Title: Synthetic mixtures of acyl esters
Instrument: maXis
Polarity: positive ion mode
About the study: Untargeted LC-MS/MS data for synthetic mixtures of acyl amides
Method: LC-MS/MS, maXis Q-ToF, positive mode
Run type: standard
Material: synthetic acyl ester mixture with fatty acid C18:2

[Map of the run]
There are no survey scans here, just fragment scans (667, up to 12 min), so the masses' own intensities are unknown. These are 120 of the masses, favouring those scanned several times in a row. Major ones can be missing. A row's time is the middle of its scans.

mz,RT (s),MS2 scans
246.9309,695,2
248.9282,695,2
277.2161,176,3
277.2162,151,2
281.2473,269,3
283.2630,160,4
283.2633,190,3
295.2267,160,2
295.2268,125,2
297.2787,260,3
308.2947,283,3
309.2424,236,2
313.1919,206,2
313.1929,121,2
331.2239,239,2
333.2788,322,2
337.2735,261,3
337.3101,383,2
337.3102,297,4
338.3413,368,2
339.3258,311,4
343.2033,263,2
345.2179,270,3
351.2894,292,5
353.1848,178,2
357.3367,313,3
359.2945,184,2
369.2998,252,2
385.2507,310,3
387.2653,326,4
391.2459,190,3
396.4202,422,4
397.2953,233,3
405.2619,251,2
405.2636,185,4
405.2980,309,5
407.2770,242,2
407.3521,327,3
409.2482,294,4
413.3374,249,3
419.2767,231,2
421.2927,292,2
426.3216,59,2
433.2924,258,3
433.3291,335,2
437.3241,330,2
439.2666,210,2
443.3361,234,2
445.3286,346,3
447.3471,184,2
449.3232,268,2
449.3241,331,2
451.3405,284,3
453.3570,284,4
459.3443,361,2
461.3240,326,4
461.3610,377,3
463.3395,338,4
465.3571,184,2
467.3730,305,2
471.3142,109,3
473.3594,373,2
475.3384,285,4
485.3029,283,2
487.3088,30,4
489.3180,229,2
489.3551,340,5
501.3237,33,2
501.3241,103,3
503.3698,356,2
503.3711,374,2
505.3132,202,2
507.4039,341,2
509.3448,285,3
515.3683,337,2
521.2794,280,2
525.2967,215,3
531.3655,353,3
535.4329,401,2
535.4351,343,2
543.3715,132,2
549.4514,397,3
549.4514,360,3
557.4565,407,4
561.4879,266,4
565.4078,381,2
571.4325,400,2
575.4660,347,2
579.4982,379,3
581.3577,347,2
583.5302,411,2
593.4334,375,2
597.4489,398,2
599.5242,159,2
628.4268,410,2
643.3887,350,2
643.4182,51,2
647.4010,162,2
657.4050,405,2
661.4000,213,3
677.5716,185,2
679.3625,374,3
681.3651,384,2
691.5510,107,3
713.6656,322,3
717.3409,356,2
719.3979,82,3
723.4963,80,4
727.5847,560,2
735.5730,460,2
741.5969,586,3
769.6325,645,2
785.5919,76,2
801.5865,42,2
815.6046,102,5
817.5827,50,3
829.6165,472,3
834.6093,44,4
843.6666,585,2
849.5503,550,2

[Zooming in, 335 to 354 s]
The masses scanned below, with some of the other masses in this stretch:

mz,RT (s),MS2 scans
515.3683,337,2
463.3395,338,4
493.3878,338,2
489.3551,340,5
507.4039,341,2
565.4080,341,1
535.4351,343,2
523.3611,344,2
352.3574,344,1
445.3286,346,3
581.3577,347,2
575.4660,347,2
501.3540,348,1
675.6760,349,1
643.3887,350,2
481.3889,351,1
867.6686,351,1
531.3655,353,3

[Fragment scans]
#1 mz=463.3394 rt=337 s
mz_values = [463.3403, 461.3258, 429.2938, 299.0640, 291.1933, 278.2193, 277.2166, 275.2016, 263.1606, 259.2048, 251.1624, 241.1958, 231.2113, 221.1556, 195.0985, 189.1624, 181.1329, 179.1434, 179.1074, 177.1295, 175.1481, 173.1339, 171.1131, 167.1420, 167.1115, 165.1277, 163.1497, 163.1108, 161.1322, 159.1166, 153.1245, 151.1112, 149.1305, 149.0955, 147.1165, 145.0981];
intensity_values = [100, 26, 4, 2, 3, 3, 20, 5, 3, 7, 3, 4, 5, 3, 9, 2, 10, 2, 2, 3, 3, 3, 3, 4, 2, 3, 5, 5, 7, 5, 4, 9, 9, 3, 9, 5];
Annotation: Formula: undetermined. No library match.

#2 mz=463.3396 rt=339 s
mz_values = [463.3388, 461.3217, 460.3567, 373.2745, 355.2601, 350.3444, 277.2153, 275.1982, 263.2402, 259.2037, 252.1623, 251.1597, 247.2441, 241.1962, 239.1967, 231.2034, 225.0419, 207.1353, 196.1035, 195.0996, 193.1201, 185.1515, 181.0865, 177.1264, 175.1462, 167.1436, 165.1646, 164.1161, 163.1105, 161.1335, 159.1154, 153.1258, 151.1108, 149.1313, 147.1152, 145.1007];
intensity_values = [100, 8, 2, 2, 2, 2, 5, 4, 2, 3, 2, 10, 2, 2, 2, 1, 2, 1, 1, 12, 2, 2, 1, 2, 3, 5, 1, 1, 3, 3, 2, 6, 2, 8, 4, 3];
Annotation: Formula: undetermined. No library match.

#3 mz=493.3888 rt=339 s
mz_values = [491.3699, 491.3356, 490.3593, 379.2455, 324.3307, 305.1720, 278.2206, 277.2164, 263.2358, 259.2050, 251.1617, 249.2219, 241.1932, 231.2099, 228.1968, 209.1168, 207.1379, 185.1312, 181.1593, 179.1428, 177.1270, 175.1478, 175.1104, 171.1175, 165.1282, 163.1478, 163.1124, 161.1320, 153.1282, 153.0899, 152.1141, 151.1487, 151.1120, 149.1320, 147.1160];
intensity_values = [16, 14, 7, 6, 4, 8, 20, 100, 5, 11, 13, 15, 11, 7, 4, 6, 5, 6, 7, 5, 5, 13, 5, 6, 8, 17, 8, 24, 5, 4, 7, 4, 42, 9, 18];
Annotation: C30H53O5+; most likely C30H52O5 as [M+H]+. No structure assigned. Confidence 0.75.
Peak formulas, by exact mass:
  379.2455 = C22H35O5+
  263.2358 = C18H31O+
  259.2050 = C18H27O+
  249.2219 = C17H29O+
  231.2099 = C17H27+
  209.1168 = C12H17O3+
  207.1379 = C13H19O2+
  185.1312 = C14H17+
  181.1593 = C12H21O+
  179.1428 = C12H19O+
  177.1270 = C12H17O+
  171.1175 = C13H15+
  153.0899 = C9H13O2+
  151.1487 = C11H19+

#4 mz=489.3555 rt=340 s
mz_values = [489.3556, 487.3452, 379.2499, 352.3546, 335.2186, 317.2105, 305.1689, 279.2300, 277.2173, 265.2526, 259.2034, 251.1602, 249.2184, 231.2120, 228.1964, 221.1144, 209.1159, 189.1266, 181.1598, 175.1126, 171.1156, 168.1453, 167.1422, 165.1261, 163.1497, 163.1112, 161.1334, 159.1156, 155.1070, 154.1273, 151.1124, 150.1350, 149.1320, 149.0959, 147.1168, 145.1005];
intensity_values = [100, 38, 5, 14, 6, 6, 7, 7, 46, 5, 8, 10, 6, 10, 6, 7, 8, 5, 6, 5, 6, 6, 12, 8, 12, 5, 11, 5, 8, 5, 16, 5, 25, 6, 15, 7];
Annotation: By mass alone: 155.1070 C9H15O2+, 149.0959 C10H13O+. Formula: undetermined. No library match.

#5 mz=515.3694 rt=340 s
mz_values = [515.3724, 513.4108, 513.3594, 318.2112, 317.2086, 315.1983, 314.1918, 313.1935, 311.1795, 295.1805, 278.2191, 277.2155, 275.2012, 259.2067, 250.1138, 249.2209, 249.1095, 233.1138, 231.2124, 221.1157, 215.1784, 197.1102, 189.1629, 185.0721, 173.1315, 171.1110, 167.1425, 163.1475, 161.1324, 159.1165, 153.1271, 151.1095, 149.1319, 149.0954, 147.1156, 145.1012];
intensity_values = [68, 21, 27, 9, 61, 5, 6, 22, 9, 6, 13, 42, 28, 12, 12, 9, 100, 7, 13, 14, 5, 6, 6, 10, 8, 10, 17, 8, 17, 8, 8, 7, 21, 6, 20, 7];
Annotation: Comes out with scan 3, and the two masses fit one molecule, C30H52O5, as [M+H]+ there and [M+Na]+ here. The ion is then C30H52NaO5+.
Peak formulas, by exact mass:
  515.3724 = C30H52NaO5+ precursor
  317.2086 = C18H30NaO3+
  275.2012 = C18H27O2+
  249.2209 = C17H29O+
  249.1095 = C12H18NaO4+
  233.1138 = C12H18NaO3+
  221.1157 = C13H17O3+
  215.1784 = C16H23+
  189.1629 = C14H21+
  173.1315 = C13H17+
  167.1425 = C11H19O+
  149.0954 = C10H13O+

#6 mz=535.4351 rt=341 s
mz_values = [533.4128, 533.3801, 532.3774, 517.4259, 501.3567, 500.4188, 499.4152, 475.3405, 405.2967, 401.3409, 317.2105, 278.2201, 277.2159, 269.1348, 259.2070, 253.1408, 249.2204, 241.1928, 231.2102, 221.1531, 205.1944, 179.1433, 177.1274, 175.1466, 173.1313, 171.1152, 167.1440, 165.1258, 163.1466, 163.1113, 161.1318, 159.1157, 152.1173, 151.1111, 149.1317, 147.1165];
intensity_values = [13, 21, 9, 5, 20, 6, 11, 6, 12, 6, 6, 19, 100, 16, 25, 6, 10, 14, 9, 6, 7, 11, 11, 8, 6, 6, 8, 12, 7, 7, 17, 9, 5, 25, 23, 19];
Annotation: Formula: undetermined. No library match.

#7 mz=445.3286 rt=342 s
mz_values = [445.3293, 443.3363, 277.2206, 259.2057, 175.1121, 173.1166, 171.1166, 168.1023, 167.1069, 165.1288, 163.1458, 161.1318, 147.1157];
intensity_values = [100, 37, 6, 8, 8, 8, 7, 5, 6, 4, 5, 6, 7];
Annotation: By mass alone: 171.1166 C13H15+, 168.1023 C9H14NO2+, 167.1069 C10H15O2+. Formula: undetermined. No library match.

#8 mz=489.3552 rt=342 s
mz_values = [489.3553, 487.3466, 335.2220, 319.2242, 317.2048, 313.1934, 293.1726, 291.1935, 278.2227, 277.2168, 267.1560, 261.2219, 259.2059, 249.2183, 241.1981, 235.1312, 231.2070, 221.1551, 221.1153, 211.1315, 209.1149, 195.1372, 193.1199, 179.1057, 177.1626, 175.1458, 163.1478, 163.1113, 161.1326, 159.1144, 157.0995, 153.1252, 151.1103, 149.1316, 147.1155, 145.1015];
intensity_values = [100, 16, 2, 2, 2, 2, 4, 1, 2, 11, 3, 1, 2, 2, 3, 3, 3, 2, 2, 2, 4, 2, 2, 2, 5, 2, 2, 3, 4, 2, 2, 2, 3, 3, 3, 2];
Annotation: Formula: undetermined. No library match.

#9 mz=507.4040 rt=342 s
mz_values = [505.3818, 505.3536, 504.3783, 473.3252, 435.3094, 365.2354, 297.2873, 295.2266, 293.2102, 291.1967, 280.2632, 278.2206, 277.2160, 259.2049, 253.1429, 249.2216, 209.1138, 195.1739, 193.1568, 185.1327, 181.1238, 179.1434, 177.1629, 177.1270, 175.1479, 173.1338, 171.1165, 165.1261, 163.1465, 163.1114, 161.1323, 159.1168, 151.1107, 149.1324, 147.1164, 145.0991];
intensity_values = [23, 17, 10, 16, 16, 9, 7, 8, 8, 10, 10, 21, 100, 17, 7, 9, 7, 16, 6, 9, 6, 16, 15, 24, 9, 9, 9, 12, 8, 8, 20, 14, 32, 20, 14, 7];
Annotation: C31H55O5+; most likely C31H54O5 as [M+H]+. No structure assigned. Confidence 0.76.
Peak formulas, by exact mass:
  435.3094 = C26H43O5+ (loss of C5H12)
  295.2266 = C18H31O3+
  293.2102 = C18H29O3+
  259.2049 = C18H27O+
  253.1429 = C14H21O4+
  249.2216 = C17H29O+
  195.1739 = C13H23O+
  185.1327 = C14H17+
  179.1434 = C12H19O+
  177.1629 = C13H21+
  177.1270 = C12H17O+
  171.1165 = C13H15+

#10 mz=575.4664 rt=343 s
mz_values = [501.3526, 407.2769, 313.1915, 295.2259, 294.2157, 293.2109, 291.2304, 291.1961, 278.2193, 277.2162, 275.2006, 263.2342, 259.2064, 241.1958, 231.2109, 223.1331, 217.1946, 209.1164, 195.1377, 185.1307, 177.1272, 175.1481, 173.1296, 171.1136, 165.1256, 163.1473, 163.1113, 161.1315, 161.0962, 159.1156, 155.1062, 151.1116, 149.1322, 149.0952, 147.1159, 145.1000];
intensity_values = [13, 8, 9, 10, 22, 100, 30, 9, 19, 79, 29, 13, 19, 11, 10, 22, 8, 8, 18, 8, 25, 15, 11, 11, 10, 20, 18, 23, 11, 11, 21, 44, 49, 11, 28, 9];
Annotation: Tentative composition C36H63O5+. Confidence 0.52.
Peak formulas, by exact mass:
  407.2769 = C24H39O5+
  295.2259 = C18H31O3+
  293.2109 = C18H29O3+
  291.2304 = C19H31O2+
  291.1961 = C18H27O3+
  275.2006 = C18H27O2+
  259.2064 = C18H27O+
  241.1958 = C18H25+
  231.2109 = C17H27+
  223.1331 = C13H19O3+
  217.1946 = C16H25+
  209.1164 = C12H17O3+
  195.1377 = C12H19O2+
  177.1272 = C12H17O+
  161.0962 = C11H13O+
  155.1062 = C9H15O2+
  149.0952 = C10H13O+

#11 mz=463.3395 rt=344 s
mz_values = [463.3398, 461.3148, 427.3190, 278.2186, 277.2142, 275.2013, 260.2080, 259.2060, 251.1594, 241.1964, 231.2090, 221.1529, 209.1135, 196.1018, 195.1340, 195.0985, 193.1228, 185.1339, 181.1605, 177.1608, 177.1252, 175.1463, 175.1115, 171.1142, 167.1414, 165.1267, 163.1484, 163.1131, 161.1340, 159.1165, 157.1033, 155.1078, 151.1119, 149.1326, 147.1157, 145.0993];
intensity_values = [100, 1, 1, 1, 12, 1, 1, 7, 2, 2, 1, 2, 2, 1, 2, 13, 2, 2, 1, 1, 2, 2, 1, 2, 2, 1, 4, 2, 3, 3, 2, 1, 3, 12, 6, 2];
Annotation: Tentative composition C26H48NaO5+. Confidence 0.59.
Peak formulas, by exact mass:
  463.3398 = C26H48NaO5+ precursor
  221.1529 = C14H21O2+
  209.1135 = C10H18NaO3+
  195.0985 = C9H16NaO3+
  193.1228 = C12H17O2+
  177.1252 = C10H18NaO+
  175.1115 = C12H15O+

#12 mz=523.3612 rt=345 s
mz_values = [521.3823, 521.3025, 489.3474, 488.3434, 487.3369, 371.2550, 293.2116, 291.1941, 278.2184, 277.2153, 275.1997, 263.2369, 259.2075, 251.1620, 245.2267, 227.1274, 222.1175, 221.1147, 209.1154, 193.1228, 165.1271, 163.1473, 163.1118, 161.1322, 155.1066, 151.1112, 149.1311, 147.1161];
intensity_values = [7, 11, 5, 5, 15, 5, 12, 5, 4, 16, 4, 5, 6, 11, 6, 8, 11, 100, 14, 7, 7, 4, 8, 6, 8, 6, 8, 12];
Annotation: By mass alone: 155.1066 C9H15O2+. Ranked ion formulas (unconfirmed): C28H52NaO7+ 0.17. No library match.

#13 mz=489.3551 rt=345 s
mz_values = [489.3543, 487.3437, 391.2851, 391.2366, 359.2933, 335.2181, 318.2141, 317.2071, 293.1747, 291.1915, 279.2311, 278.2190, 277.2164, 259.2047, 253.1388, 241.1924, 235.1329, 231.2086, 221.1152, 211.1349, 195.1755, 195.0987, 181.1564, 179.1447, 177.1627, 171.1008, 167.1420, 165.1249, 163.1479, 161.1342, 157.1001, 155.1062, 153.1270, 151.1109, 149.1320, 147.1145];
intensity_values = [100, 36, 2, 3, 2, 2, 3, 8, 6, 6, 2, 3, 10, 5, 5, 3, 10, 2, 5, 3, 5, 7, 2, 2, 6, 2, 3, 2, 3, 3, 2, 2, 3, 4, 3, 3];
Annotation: Formula: undetermined. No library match.

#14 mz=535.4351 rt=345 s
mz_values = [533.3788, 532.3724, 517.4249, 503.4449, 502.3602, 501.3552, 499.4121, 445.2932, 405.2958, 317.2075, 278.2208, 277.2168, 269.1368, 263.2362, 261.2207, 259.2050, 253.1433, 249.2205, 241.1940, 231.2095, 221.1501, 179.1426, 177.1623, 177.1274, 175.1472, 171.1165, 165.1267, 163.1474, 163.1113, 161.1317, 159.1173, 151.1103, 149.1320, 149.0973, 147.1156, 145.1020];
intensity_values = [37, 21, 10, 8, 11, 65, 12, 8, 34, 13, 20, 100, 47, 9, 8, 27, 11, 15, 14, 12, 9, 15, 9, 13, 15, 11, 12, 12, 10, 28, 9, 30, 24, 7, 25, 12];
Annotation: Mass differences fit H2O to 517.4249, 2 H2O to 499.4121. By mass alone: 171.1165 C13H15+. Formula: undetermined. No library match.

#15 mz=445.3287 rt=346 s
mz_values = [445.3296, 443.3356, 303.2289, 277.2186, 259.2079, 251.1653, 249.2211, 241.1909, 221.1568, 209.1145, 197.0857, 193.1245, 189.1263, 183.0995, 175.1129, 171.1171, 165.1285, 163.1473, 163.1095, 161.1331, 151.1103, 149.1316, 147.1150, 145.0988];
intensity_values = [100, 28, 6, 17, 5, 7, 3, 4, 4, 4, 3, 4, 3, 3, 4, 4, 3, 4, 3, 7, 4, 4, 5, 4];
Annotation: By mass alone: 171.1171 C13H15+. Formula: undetermined. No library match.

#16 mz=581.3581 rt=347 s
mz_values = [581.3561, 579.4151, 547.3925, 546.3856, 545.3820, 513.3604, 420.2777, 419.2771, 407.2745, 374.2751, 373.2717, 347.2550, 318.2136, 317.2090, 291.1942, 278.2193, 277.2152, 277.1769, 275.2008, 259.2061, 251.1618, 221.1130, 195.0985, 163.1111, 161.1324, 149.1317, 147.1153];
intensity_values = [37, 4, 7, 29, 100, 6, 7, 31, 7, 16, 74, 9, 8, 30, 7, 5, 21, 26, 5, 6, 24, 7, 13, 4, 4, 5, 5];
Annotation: Mass differences fit HCl to 545.3820. Formula: undetermined. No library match.

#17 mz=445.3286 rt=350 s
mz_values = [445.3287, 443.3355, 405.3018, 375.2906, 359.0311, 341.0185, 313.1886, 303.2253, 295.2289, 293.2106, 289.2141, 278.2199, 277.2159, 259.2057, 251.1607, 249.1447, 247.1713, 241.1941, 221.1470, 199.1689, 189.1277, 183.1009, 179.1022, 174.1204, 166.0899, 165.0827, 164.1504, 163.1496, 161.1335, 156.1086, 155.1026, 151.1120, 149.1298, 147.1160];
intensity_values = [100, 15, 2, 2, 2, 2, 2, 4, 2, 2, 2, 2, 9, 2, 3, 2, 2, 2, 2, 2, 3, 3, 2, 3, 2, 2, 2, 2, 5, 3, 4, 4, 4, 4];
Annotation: Formula: undetermined. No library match.

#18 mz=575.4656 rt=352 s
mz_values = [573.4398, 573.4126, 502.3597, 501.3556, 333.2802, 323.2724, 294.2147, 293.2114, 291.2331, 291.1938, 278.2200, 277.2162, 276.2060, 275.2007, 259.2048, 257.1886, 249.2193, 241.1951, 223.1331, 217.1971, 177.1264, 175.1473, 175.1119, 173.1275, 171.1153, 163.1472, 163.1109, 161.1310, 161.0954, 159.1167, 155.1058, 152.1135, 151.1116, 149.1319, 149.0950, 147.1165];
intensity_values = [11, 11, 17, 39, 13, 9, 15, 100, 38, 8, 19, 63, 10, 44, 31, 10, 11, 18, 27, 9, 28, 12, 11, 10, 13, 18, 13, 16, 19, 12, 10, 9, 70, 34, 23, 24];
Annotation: Formula: undetermined. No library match.

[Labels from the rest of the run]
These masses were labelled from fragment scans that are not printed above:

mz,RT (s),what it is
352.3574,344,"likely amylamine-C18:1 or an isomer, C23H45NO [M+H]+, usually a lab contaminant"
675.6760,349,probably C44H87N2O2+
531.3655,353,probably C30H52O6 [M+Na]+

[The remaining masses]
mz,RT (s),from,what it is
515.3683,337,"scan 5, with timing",probably [M+Na]+ of the molecule that gives 493.3878 (C30H52O5)
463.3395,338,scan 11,tentatively C26H48NaO5+
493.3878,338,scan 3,probably C30H52O5 [M+H]+
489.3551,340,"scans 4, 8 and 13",unassigned
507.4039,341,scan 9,probably C31H54O5 [M+H]+
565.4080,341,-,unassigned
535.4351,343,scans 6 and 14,unassigned
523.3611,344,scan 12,unassigned
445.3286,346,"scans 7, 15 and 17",unassigned
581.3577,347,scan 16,unassigned
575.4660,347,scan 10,tentatively C36H63O5+
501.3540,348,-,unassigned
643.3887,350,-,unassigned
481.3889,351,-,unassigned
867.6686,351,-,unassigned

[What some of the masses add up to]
- At 338 s, 2 masses probably come from one molecule, C30H52O5: 493.3878 [M+H]+ and 515.3683 [M+Na]+.